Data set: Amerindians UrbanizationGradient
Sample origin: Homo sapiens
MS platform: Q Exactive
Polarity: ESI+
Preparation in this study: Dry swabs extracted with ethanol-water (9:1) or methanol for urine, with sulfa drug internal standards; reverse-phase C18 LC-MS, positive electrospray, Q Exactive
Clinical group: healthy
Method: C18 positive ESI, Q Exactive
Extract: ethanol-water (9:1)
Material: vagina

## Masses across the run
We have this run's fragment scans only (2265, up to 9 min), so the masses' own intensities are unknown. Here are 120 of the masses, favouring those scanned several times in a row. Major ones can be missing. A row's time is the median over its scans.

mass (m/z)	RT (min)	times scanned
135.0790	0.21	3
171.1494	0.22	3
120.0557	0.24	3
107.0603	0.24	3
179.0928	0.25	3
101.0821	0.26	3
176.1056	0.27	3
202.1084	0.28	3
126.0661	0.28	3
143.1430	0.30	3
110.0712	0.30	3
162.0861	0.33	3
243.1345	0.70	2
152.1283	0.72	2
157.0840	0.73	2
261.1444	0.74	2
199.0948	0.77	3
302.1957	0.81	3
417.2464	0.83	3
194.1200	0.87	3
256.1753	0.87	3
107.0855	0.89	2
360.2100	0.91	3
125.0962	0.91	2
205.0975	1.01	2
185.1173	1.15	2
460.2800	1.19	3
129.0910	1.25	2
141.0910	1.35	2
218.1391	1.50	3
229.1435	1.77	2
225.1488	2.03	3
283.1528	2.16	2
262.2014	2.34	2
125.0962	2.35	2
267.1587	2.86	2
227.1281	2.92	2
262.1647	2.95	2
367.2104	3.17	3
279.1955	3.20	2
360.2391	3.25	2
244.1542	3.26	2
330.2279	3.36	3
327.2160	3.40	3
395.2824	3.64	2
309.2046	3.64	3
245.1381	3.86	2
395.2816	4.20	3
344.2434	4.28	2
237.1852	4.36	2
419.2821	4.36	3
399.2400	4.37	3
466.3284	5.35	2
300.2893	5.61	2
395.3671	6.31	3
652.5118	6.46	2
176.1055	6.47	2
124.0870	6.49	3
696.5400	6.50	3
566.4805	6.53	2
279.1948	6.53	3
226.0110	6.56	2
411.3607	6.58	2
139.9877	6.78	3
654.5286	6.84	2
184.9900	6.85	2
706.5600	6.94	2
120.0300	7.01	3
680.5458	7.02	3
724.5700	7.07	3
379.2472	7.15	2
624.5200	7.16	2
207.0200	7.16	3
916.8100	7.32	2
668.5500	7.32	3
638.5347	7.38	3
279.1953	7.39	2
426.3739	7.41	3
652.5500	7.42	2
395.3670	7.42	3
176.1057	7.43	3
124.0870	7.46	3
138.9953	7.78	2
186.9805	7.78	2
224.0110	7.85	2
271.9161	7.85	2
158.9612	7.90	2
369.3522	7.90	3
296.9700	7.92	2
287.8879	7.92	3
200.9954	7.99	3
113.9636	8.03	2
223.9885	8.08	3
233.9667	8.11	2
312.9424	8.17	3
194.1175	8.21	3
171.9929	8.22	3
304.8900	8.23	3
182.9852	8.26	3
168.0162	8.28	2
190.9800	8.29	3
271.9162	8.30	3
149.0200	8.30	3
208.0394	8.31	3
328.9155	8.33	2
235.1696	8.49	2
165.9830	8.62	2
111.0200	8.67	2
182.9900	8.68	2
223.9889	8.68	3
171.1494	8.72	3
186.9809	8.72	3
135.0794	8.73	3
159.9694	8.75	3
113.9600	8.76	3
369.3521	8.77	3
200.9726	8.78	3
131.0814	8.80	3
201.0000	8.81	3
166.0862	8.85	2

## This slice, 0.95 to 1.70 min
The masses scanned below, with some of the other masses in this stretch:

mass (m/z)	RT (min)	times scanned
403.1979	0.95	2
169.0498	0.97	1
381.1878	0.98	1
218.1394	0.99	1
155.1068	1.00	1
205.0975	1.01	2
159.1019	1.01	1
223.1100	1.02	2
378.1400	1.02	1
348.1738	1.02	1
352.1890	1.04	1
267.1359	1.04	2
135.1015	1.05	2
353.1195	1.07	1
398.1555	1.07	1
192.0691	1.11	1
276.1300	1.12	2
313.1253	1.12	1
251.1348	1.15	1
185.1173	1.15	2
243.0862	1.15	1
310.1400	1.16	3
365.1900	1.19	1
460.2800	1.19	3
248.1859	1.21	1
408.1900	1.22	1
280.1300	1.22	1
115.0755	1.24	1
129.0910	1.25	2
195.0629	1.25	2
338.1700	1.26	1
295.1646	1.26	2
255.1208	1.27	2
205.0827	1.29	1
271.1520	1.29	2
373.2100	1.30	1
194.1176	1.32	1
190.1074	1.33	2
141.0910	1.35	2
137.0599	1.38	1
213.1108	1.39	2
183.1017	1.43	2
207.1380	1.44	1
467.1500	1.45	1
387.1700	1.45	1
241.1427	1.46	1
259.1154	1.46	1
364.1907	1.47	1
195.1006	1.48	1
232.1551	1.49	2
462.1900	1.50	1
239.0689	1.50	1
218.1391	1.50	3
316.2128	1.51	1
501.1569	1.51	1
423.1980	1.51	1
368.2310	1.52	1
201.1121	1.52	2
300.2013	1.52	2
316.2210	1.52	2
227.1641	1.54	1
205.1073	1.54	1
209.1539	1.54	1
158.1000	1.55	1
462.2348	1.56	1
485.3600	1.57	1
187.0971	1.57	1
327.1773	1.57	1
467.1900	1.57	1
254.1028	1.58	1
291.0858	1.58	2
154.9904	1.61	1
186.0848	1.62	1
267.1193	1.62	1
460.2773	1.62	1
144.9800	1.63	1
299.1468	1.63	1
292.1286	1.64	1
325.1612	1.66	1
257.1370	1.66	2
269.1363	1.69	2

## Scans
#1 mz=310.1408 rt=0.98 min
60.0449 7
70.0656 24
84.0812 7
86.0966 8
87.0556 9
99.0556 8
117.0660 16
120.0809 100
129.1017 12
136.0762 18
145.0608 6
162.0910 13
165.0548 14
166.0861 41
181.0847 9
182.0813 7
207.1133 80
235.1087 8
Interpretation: [M+H]+ of C14H19N3O5; a weak lead is Ser-Phe-Gly, NC(CO)C(=O)NC(Cc1ccccc1)C(=O)NCC(=O)O or something close to it. Confidence 0.70. Likely class: Polypeptides.
Assigned peaks: 60.0449 C2H6NO+; 70.0656 C4H8N+; 84.0812 C5H10N+; 86.0966 C5H12N+; 87.0556 C3H7N2O+; 99.0556 C4H7N2O+; 117.0660 C4H9N2O2+ (loss of C10H11NO3); 120.0809 C8H10N+ (loss of C6H10N2O5); 129.1017 C6H13N2O+ (loss of C8H7NO4); 136.0762 C8H10NO+ (loss of C6H10N2O4); 145.0608 C5H9N2O3+ (loss of C9H11NO2); 162.0910 C10H12NO+ (loss of C4H8N2O4); 165.0548 C9H9O3+ (loss of C5H11N3O2); 166.0861 C9H12NO2+ (loss of C5H8N2O3); 182.0813 C9H12NO3+ (loss of C5H8N2O2); 207.1133 C11H15N2O2+ (loss of C3H5NO3); 235.1087 C12H15N2O3+ (loss of C2H5NO2)

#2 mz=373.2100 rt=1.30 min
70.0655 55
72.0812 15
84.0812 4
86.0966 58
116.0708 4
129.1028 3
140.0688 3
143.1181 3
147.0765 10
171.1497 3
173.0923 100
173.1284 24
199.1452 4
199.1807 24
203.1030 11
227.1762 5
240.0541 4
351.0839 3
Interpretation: Likely formula C16H28N4O6 ([M+H]+, ion C16H29N4O6+). Confidence 0.97.
Assigned peaks: 70.0655 C4H8N+; 72.0812 C4H10N+; 84.0812 C5H10N+; 86.0966 C5H12N+; 116.0708 C5H10NO2+; 147.0765 C5H11N2O3+; 173.0923 C7H13N2O3+; 173.1284 C8H17N2O2+; 199.1807 C11H23N2O+ (loss of C5H6N2O5); 203.1030 C8H15N2O4+ (loss of C8H14N2O2); 227.1762 C12H23N2O2+ (loss of C4H6N2O4)
Candidates for C16H28N4O6 [M+H]+, with the chance of each: 0.06 CC(C)CC(NC(=O)C(N)CO)C(=O)N1CCCC1C(=O)NCC(=O)O (in silico); 0.04 CC(C)CC(N)C(=O)NC(CO)C(=O)N1CCCC1C(=O)NCC(=O)O (in silico); 0.04 CCC(C)C(NC(=O)C(N)CO)C(=O)N1CCCC1C(=O)NCC(=O)O (in silico); 0.86 other

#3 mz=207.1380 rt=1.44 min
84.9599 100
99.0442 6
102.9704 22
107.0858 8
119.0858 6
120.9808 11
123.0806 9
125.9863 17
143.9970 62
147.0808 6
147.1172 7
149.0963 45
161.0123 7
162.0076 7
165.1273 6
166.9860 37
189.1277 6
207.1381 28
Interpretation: Composition C13H19O2+; not identified further. This scan alone may not settle the call. Much of the strong signal is not assigned to this ion.

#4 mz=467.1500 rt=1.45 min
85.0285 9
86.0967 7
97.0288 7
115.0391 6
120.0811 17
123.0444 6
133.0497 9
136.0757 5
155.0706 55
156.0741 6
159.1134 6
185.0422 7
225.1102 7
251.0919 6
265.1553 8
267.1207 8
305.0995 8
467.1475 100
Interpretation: Small ions: 155.0706 C8H11O3+, 123.0444 C7H7O2+, 120.0811 C8H10N+, 115.0391 C5H7O3+, 97.0288 C5H5O2+, 86.0967 C5H12N+, 85.0285 C4H5O2+. Commonly read as 120.0811 (phenylalanine immonium), though other structures fit. No confident formula. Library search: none.

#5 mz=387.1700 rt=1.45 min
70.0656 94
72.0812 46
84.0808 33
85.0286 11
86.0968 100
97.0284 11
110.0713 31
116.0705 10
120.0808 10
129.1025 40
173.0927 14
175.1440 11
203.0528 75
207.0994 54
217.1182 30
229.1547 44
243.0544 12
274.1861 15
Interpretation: Small ions: 129.1025 C6H13N2O+, 120.0808 C8H10N+, 116.0705 C5H10NO2+, 110.0713 C5H8N3+, 86.0968 C5H12N+, 85.0286 C4H5O2+, 84.0808 C5H10N+, 72.0812 C4H10N+, 70.0656 C4H8N+. Commonly read as 110.0713 (histidine immonium), 86.0968 (leucine or isoleucine immonium), 84.0808 (lysine or pipecolate immonium), though other structures fit. Formula candidates: C16H27N4O5S+, score 0.19. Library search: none.

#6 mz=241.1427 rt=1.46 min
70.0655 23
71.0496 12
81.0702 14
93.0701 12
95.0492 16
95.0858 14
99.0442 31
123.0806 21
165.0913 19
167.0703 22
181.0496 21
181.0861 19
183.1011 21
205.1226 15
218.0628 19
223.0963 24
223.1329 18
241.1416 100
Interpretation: Losses from the precursor: H2O to 223.1329, 2 H2O to 205.1226, C6H10O4 to 95.0858. Small ions: 99.0442 C5H7O2+, 95.0858 C7H11+, 93.0701 C7H9+, 81.0702 C6H9+, 71.0496 C4H7O+, 70.0655 C4H8N+. Commonly read as 70.0655 (proline immonium), though other structures fit. No confident formula. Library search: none.

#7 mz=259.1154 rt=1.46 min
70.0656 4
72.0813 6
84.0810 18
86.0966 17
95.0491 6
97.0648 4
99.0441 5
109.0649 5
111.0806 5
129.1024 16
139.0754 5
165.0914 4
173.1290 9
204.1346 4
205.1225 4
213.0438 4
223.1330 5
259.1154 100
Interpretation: Small ions: 129.1024 C6H13N2O+, 109.0649 C7H9O+, 86.0966 C5H12N+, 84.0810 C5H10N+, 72.0813 C4H10N+, 70.0656 C4H8N+. Commonly read as 86.0966 (leucine or isoleucine immonium), 84.0810 (lysine or pipecolate immonium), 70.0656 (proline immonium), though other structures fit. No confident formula. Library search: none.

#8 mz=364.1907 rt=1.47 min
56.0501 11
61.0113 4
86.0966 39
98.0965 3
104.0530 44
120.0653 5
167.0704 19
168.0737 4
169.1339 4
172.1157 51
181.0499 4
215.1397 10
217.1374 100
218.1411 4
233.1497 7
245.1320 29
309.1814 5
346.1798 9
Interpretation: Likely formula C15H29N3O5S ([M+H]+, ion C15H30N3O5S+). Confidence 0.98.
Assigned peaks: 56.0501 C3H6N+; 61.0113 C2H5S+; 86.0966 C5H12N+; 104.0530 C4H10NS+; 120.0653 C4H10NO3+; 167.0704 C9H11O3+; 169.1339 C9H17N2O+ (loss of C6H13NO4S); 172.1157 C9H18NS+ (loss of C6H12N2O5); 215.1397 C10H19N2O3+ (loss of C5H11NO2S); 217.1374 C10H21N2OS+ (loss of C5H9NO4); 233.1497 C10H21N2O4+ (loss of C5H9NOS); 245.1320 C11H21N2O2S+ (loss of C4H9NO3); 346.1798 C15H28N3O4S+ (loss of H2O)

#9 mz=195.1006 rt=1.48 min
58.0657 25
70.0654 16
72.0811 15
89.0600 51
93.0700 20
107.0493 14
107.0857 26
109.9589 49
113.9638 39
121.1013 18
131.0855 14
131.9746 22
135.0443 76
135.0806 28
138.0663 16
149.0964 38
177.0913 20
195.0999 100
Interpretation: Losses from the precursor: H2O to 177.0913, CH2O2 to 149.0964, C2H4O2 to 135.0806, CH2O2 + H2O to 131.0855. Small ions: 149.0964 C10H13O+, 138.0663 C6H8N3O+, 135.0806 C9H11O+, 131.0855 C10H11+, 107.0857 C8H11+, 107.0493 C7H7O+, 93.0700 C7H9+, 89.0600 C4H9O2+, 72.0811 C4H10N+, 70.0654 C4H8N+, 58.0657 C3H8N+. Commonly read as 89.0600 (polyethylene glycol unit), 70.0654 (proline immonium), though other structures fit. No confident formula. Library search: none.

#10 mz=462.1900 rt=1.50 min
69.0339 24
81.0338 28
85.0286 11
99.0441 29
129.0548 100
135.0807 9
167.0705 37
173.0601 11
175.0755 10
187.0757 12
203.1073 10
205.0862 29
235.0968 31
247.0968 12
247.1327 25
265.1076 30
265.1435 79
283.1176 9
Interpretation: Formula candidates: C27H28NO6+, score 0.57; C19H32N3O8S+, score 0.32. The first would be C27H27NO6 as [M+H]+. Assuming C27H28NO6+: assigned product ions: 283.1176 C14H19O6+, 265.1435 C15H21O4+, 265.1076 C14H17O5+, 247.1327 C15H19O3+, 247.0968 C14H15O4+, 235.0968 C13H15O4+, 205.0862 C12H13O3+, 203.1073 C13H15O2+, 187.0757 C12H11O2+, 175.0755 C11H11O2+, 173.0601 C11H9O2+, 167.0705 C9H11O3+, 135.0807 C9H11O+, 129.0548 C6H9O3+, 99.0441 C5H7O2+, 85.0286 C4H5O2+, 81.0338 C5H5O+, 69.0339 C4H5O+. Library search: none.

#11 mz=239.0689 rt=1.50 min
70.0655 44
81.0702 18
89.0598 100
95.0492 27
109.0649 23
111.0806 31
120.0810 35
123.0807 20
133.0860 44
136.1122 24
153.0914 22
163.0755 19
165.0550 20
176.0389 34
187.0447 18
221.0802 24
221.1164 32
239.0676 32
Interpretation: Small ions: 120.0810 C8H10N+, 111.0806 C7H11O+, 109.0649 C7H9O+, 95.0492 C6H7O+, 89.0598 C4H9O2+, 81.0702 C6H9+, 70.0655 C4H8N+. Commonly read as 120.0810 (phenylalanine immonium), 89.0598 (polyethylene glycol unit), 70.0655 (proline immonium), though other structures fit. No confident formula. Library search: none.

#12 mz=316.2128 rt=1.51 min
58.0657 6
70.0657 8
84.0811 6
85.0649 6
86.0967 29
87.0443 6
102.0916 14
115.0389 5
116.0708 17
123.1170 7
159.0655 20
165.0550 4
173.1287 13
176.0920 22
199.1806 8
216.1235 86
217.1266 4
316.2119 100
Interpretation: [M+H]+ of C16H29NO5; best candidate, uncertain: COC(=O)CCC(=O)OCCN1C(C)(C)CC(O)CC1(C)C. Confidence 0.54.
Assigned peaks: 58.0657 C3H8N+; 70.0657 C4H8N+; 84.0811 C5H10N+; 85.0649 C5H9O+; 86.0967 C5H12N+; 87.0443 C4H7O2+; 102.0916 C5H12NO+; 115.0389 C5H7O3+; 116.0708 C5H10NO2+; 123.1170 C9H15+ (loss of C7H15NO5); 159.0655 C7H11O4+ (loss of C9H19NO); 165.0550 C9H9O3+; 176.0920 C7H14NO4+ (loss of C9H16O); 216.1235 C10H18NO4+ (loss of C6H12O); 316.2119 C16H30NO5+ (precursor)
Candidates for C16H29NO5 [M+H]+, with the chance of each: 0.54 COC(=O)CCC(=O)OCCN1C(C)(C)CC(O)CC1(C)C; 0.04 C=C(CC(=O)OC)OOCCN1C(C)(C)CC(O)CC1(C)C; 0.42 other

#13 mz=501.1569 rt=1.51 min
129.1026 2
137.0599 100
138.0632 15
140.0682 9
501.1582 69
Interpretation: [M+Na]+ of C20H30O13; a weak lead is Kelampayoside A, COc1cc(OC2OC(COC3OCC(O)(CO)C3O)C(O)C(O)C2O)cc(OC)c1OC or something close to it. Confidence 0.60.
Assigned peaks: 137.0599 C8H9O2+; 501.1582 C20H30NaO13+ (precursor)
Candidates for C20H30O13 [M+Na]+, with the chance of each: 0.10 Kelampayoside A, COc1cc(OC2OC(COC3OCC(O)(CO)C3O)C(O)C(O)C2O)cc(OC)c1OC; 0.05 COc1cc(OC2OC(COC3OCC(O)C(O)C3O)C(O)C(O)C2O)cc(OC)c1OC; 0.85 other

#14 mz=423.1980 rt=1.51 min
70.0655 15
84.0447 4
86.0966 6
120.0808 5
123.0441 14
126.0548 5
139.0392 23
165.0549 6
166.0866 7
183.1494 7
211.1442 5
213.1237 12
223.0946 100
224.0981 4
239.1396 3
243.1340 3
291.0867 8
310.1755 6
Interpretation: Small ions: 139.0392 C7H7O3+, 120.0808 C8H10N+, 86.0966 C5H12N+, 70.0655 C4H8N+. Commonly read as 70.0655 (proline immonium), though other structures fit. No confident formula. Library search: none.

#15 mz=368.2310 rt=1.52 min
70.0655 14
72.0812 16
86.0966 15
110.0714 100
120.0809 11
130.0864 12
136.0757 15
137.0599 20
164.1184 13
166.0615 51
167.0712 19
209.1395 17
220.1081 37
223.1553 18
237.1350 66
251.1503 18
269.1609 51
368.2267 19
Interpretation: [M+H]+ of C17H29N5O4; a weak lead is CC(C)CC(NC(=O)C(Cc1cnc[nH]1)NC(=O)C(N)C(C)C)C(=O)O or something close to it. Confidence 0.52. Likely class: Polypeptides.
Assigned peaks: 70.0655 C4H8N+; 72.0812 C4H10N+; 86.0966 C5H12N+; 110.0714 C5H8N3+; 120.0809 C8H10N+; 130.0864 C6H12NO2+; 136.0757 C8H10NO+; 137.0599 C8H9O2+; 164.1184 C9H14N3+; 166.0615 C7H8N3O2+; 167.0712 C9H11O3+; 209.1395 C10H17N4O+ (loss of C7H13NO3); 220.1081 C11H14N3O2+ (loss of C6H16N2O2); 223.1553 C11H19N4O+ (loss of C6H11NO3); 237.1350 C11H17N4O2+ (loss of C6H13NO2); 251.1503 C12H19N4O2+ (loss of C5H11NO2); 269.1609 C12H21N4O3+ (loss of C5H9NO); 368.2267 C17H30N5O4+ (precursor)
Candidates for C17H29N5O4 [M+H]+, with the chance of each: 0.12 CCC(C)C(NC(=O)C(Cc1cnc[nH]1)NC(=O)C(N)C(C)C)C(=O)O; 0.12 CC(C)CC(NC(=O)C(Cc1cnc[nH]1)NC(=O)C(N)C(C)C)C(=O)O; 0.76 other

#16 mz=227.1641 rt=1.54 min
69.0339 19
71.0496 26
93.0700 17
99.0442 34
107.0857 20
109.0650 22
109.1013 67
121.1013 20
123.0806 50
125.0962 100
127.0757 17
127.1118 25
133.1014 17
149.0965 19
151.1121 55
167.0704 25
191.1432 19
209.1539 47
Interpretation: Losses from the precursor: H2O to 209.1539, 2 H2O to 191.1432. Small ions: 151.1121 C10H15O+, 127.0757 C7H11O2+, 109.1013 C8H13+, 109.0650 C7H9O+, 107.0857 C8H11+, 99.0442 C5H7O2+, 93.0700 C7H9+, 71.0496 C4H7O+, 69.0339 C4H5O+. No confident formula. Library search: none.

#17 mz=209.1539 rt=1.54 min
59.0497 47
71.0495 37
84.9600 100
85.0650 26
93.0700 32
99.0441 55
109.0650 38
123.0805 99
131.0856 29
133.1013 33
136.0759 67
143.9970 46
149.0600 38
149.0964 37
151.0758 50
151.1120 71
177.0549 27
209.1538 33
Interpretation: Small ions: 151.1120 C10H15O+, 149.0964 C10H13O+, 136.0759 C8H10NO+, 109.0650 C7H9O+, 99.0441 C5H7O2+, 93.0700 C7H9+, 85.0650 C5H9O+, 71.0495 C4H7O+, 59.0497 C3H7O+. Commonly read as 136.0759 (tyrosine immonium), though other structures fit. No confident formula. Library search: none.

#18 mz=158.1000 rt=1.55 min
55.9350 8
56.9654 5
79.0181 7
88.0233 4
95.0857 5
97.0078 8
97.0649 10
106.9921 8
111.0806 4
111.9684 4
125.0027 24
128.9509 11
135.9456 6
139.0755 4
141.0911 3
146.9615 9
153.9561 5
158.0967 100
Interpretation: Small ions: 95.0857 C7H11+. No confident formula. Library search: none.

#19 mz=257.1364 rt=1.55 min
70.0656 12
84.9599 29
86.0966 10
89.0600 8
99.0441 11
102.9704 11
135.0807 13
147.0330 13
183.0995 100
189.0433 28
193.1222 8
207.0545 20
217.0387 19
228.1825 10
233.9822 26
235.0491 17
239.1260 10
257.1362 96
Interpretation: Small ions: 89.0600 C4H9O2+, 86.0966 C5H12N+, 70.0656 C4H8N+. No confident formula. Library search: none.

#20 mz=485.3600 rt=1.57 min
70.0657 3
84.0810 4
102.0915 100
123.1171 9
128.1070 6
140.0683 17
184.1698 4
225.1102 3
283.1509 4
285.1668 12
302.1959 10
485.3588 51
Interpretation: [M+H]+ of C26H48N2O6, probably CC1(C)CC(OC(=O)CCC(=O)OC2CC(C)(C)N(CCO)C(C)(C)C2)CC(C)(C)N1CCO. Confidence 0.70.
Assigned peaks: 102.0915 C5H12NO+; 123.1171 C9H15+; 128.1070 C7H14NO+; 302.1959 C15H28NO5+ (*OC(=O)CCC(=O)OC1CC(C)(C)N(CCO)C(C)(C)C1); 485.3588 C26H49N2O6+ (precursor)
Candidates for C26H48N2O6 [M+H]+, with the chance of each: 0.70 CC1(C)CC(OC(=O)CCC(=O)OC2CC(C)(C)N(CCO)C(C)(C)C2)CC(C)(C)N1CCO; 0.04 CCON1C(C)(C)CC(OC(=O)CCC(=O)OC2CC(C)(C)N(OCC)C(C)(C)C2)CC1(C)C; 0.26 other

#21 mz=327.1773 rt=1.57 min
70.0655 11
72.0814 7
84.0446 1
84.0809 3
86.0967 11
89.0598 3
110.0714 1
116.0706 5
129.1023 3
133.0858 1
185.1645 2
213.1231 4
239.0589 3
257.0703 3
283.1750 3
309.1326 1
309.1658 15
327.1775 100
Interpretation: Losses from the precursor: H2O to 309.1658. Formula candidates: C12H27N2O8+, score 0.74; C13H23N6O4+, score 0.13. The first would be C12H26N2O8 as [M+H]+. Assuming C12H27N2O8+: fragments: 309.1658 C12H25N2O7+, 213.1231 C10H17N2O3+, 185.1645 C10H21N2O+, 129.1023 C6H13N2O+, 116.0706 C5H10NO2+, 89.0598 C4H9O2+, 86.0967 C5H12N+, 84.0809 C5H10N+, 84.0446 C4H6NO+, 72.0814 C4H10N+, 70.0655 C4H8N+. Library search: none.

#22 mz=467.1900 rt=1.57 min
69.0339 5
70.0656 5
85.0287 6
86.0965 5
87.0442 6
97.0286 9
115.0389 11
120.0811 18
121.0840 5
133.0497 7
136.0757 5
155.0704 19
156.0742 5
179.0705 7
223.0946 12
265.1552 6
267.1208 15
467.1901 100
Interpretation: Small ions: 120.0811 C8H10N+, 115.0389 C5H7O3+, 97.0286 C5H5O2+, 87.0442 C4H7O2+, 86.0965 C5H12N+, 85.0287 C4H5O2+, 70.0656 C4H8N+, 69.0339 C4H5O+. Commonly read as 120.0811 (phenylalanine immonium), 86.0965 (leucine or isoleucine immonium), 70.0656 (proline immonium), though other structures fit. No confident formula. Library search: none.

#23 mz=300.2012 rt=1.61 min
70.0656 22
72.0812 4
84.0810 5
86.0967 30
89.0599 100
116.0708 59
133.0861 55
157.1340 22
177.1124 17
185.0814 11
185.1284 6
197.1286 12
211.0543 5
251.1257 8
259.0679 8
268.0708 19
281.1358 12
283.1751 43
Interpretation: Composition C12H30NO7+; not identified further. Confidence 1.00. Likely class: Organooxygen compounds.
Assigned peaks: 89.0599 C4H9O2+; 283.1751 C12H27O7+ (loss of NH3)

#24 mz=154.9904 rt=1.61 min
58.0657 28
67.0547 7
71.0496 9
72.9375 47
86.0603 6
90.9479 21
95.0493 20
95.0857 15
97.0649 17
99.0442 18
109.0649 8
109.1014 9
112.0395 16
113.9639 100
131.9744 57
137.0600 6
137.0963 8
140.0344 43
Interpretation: Probably not a sample metabolite as such: iron adduct ion, FeC4H7N2O+. Confidence 0.93.

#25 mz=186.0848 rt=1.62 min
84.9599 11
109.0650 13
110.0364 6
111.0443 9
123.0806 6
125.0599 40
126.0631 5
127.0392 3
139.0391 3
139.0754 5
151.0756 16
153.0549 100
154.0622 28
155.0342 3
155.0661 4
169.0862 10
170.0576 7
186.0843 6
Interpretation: Likely formula C9H12O4 ([M+H]+, ion C9H13O4+). What was isolated is the M+1 isotope of that ion. Confidence 0.92.

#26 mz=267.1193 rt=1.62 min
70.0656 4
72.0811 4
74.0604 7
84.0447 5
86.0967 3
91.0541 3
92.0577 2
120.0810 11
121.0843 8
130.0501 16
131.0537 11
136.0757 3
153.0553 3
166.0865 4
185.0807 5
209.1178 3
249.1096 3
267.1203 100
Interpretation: Losses from the precursor: H2O to 249.1096. Small ions: 130.0501 C5H8NO3+, 91.0541 C7H7+, 84.0447 C4H6NO+, 74.0604 C3H8NO+, 72.0811 C4H10N+, 70.0656 C4H8N+. Commonly read as 91.0541 (benzyl or tropylium), 84.0447 (glutamate or glutamine fragment), 70.0656 (proline immonium), though other structures fit. No confident formula. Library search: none.

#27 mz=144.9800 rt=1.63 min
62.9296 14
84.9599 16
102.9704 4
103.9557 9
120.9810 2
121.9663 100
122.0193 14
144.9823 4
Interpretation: Reads as inorganic or metal-containing ion. Confidence 0.80.

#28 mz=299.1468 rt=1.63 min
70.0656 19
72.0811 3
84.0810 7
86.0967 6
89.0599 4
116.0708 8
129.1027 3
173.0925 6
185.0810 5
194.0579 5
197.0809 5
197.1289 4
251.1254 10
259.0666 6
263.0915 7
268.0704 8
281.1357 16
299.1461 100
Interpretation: Losses from the precursor: H2O to 281.1357. Formula candidates: C11H19N6O4+, score 0.72. The first would be C11H18N6O4 as [M+H]+. Assuming C11H19N6O4+: peaks explained: 281.1357 C11H17N6O3+, 251.1254 C10H15N6O2+, 173.0925 C7H13N2O3+, 129.1027 C6H13N2O+, 116.0708 C5H10NO2+, 89.0599 C4H9O2+, 86.0967 C5H12N+, 84.0810 C5H10N+, 72.0811 C4H10N+, 70.0656 C4H8N+. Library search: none.

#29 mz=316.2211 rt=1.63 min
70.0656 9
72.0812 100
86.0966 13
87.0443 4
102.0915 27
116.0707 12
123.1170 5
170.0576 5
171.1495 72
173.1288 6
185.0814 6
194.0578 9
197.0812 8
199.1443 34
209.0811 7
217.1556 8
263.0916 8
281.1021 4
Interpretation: [M+H]+ of C15H29N3O4; a weak lead is CC(C)C(N)C(=O)NC(C(=O)NC(C(=O)O)C(C)C)C(C)C or something close to it. Confidence 0.69. Likely class: Polypeptides.
Assigned peaks: 70.0656 C4H8N+; 72.0812 C4H10N+; 86.0966 C5H12N+; 102.0915 C5H12NO+; 116.0707 C5H10NO2+; 123.1170 C9H15+ (loss of C6H15N3O4); 171.1495 C9H19N2O+ (loss of C6H11NO3); 173.1288 C8H17N2O2+ (loss of C7H13NO2); 185.0814 C9H13O4+ (loss of C6H17N3); 199.1443 C10H19N2O2+ (loss of C5H11NO2); 217.1556 C10H21N2O3+ (loss of C5H9NO)

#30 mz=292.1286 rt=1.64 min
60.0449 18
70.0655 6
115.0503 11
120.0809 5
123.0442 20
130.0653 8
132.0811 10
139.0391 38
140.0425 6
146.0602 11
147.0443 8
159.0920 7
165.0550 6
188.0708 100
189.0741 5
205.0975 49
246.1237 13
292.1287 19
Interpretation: [M+H]+ of C14H17N3O4; probably NC(CO)C(=O)NC(Cc1c[nH]c2ccccc12)C(=O)O or a near isomer. Confidence 0.74. Likely class: Carboxylic acids and derivatives.
Assigned peaks: 60.0449 C2H6NO+; 70.0655 C4H8N+; 115.0503 C4H7N2O2+ (loss of C10H11NO2); 120.0809 C8H10N+ (loss of C6H8N2O4); 123.0442 C7H7O2+ (loss of C7H11N3O2); 130.0653 C9H8N+ (loss of C5H10N2O4); 132.0811 C9H10N+ (loss of C5H8N2O4); 139.0391 C7H7O3+ (loss of C7H11N3O); 146.0602 C9H8NO+ (loss of C5H10N2O3); 147.0443 C9H7O2+ (loss of C5H11N3O2); 159.0920 C10H11N2+ (loss of C4H7NO4); 165.0550 C9H9O3+ (loss of C5H9N3O); 188.0708 C11H10NO2+ (loss of C3H8N2O2); 205.0975 C11H13N2O2+ (loss of C3H5NO2); 246.1237 C13H16N3O2+ (loss of CH2O2); 292.1287 C14H18N3O4+ (precursor)

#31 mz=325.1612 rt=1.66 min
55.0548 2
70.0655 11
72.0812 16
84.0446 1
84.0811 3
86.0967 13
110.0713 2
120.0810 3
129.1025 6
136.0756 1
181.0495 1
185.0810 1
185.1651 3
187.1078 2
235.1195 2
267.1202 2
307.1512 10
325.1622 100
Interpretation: Losses from the precursor: H2O to 307.1512. Formula candidates: C12H25N2O8+, score 0.63. The first would be C12H24N2O8 as [M+H]+. Assuming C12H25N2O8+: peaks explained: 307.1512 C12H23N2O7+, 267.1202 C9H19N2O7+, 187.1078 C8H15N2O3+, 185.1651 C10H21N2O+, 185.0810 C9H13O4+, 181.0495 C9H9O4+, 136.0756 C8H10NO+, 129.1025 C6H13N2O+, 120.0810 C8H10N+, 86.0967 C5H12N+, 84.0811 C5H10N+, 72.0812 C4H10N+, 70.0655 C4H8N+, 55.0548 C4H7+. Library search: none.

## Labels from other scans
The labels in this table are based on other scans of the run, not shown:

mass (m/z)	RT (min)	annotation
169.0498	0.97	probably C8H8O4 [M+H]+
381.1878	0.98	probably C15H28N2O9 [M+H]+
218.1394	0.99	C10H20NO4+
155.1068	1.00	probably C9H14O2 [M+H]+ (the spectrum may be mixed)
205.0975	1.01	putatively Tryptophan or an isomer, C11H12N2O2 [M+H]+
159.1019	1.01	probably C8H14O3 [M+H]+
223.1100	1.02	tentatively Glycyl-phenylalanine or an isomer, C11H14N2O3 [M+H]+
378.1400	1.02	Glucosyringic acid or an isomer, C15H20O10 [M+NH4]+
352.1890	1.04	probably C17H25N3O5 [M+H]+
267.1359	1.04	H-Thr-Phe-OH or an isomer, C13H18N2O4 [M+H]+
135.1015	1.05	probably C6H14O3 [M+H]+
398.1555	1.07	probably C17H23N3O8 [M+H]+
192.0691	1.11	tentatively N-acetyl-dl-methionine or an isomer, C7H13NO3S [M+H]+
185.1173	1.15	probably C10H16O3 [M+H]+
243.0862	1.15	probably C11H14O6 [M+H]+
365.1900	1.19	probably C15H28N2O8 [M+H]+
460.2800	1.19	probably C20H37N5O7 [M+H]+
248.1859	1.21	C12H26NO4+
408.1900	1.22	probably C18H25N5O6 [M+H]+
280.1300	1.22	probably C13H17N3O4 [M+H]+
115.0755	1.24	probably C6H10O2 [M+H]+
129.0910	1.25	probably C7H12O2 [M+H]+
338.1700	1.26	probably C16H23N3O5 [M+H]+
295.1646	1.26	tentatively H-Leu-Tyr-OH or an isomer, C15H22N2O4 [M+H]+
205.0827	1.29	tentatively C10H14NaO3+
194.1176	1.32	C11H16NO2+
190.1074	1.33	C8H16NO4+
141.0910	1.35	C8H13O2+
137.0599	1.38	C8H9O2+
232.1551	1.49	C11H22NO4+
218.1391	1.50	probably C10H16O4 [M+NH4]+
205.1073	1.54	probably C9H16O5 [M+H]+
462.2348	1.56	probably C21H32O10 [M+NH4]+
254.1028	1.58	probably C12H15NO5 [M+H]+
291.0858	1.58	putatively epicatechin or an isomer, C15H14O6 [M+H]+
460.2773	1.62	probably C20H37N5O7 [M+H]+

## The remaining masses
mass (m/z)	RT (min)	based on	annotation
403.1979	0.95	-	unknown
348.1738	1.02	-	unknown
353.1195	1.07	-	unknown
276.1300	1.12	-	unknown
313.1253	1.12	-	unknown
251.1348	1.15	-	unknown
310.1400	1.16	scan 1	tentatively Ser-Phe-Gly or an isomer, C14H19N3O5 [M+H]+
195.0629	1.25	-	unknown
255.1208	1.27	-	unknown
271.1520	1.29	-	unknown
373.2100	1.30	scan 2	probably C16H28N4O6 [M+H]+
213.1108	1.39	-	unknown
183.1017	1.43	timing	probably [M+H-H2O]+ of the molecule that gives 218.1391 (C10H16O4)
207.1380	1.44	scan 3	probably C13H19O2+ (the spectrum may be mixed)
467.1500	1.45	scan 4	unknown
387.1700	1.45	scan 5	unknown
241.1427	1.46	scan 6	unknown
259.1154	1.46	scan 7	unknown
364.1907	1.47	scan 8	probably C15H29N3O5S [M+H]+
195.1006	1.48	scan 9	unknown
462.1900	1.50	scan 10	unknown
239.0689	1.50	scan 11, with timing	probably [M+K]+ of the molecule that gives 218.1391 (C10H16O4)
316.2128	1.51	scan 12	tentatively COC(=O)CCC(=O)OCCN1C(C)(C)CC(O)CC1(C)C, C16H29NO5 [M+H]+, usually a lab contaminant
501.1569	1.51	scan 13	tentatively Kelampayoside A or an isomer, C20H30O13 [M+Na]+
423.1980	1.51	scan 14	unknown
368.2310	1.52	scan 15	tentatively CC(C)CC(NC(=O)C(Cc1cnc[nH]1)NC(=O)C(N)C(C)C)C(=O)O or an isomer, C17H29N5O4 [M+H]+
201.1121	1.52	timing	probably [M+H]+ of the molecule that gives 218.1391 (C10H16O4)
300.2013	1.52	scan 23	C12H30NO7+
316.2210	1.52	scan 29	tentatively CC(C)C(N)C(=O)NC(C(=O)NC(C(=O)O)C(C)C)C(C)C or an isomer, C15H29N3O4 [M+H]+
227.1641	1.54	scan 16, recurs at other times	unknown (perhaps background, or a peak's tail)
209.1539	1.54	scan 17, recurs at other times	unknown (perhaps background, or a peak's tail)
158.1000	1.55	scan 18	unknown
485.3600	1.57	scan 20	likely CC1(C)CC(OC(=O)CCC(=O)OC2CC(C)(C)N(CCO)C(C)(C)C2)CC(C)(C)N1CCO, C26H48N2O6 [M+H]+, usually a lab contaminant
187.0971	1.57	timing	probably [M+H-H2O]+ of the molecule that gives 205.1073 (C9H16O5)
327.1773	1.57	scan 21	unknown
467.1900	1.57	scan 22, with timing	probably [M+Na]+ of the molecule that gives 462.2348 (C21H32O10)
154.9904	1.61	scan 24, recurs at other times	probably an iron adduct ion (perhaps background, or a peak's tail)
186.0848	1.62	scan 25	perhaps an isotope peak of C9H13O4+
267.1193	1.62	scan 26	unknown
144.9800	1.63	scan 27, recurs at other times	probably an inorganic or metal-containing ion (perhaps background, or a peak's tail)
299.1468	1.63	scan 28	unknown
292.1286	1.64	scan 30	likely NC(CO)C(=O)NC(Cc1c[nH]c2ccccc12)C(=O)O or an isomer, C14H17N3O4 [M+H]+
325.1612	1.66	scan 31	unknown
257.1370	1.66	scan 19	unknown
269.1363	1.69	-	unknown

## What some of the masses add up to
- At 1.50 min, 4 masses probably come from one molecule, C10H16O4: 218.1391 [M+NH4]+, 201.1121 [M+H]+, 239.0689 [M+K]+ and 183.1017 [M+H-H2O]+.
- At 1.54 min, 2 masses probably come from one molecule, C9H16O5: 205.1073 [M+H]+ and 187.0971 [M+H-H2O]+.
- At 1.56 min, 2 masses probably come from one molecule, C21H32O10: 462.2348 [M+NH4]+ and 467.1900 [M+Na]+.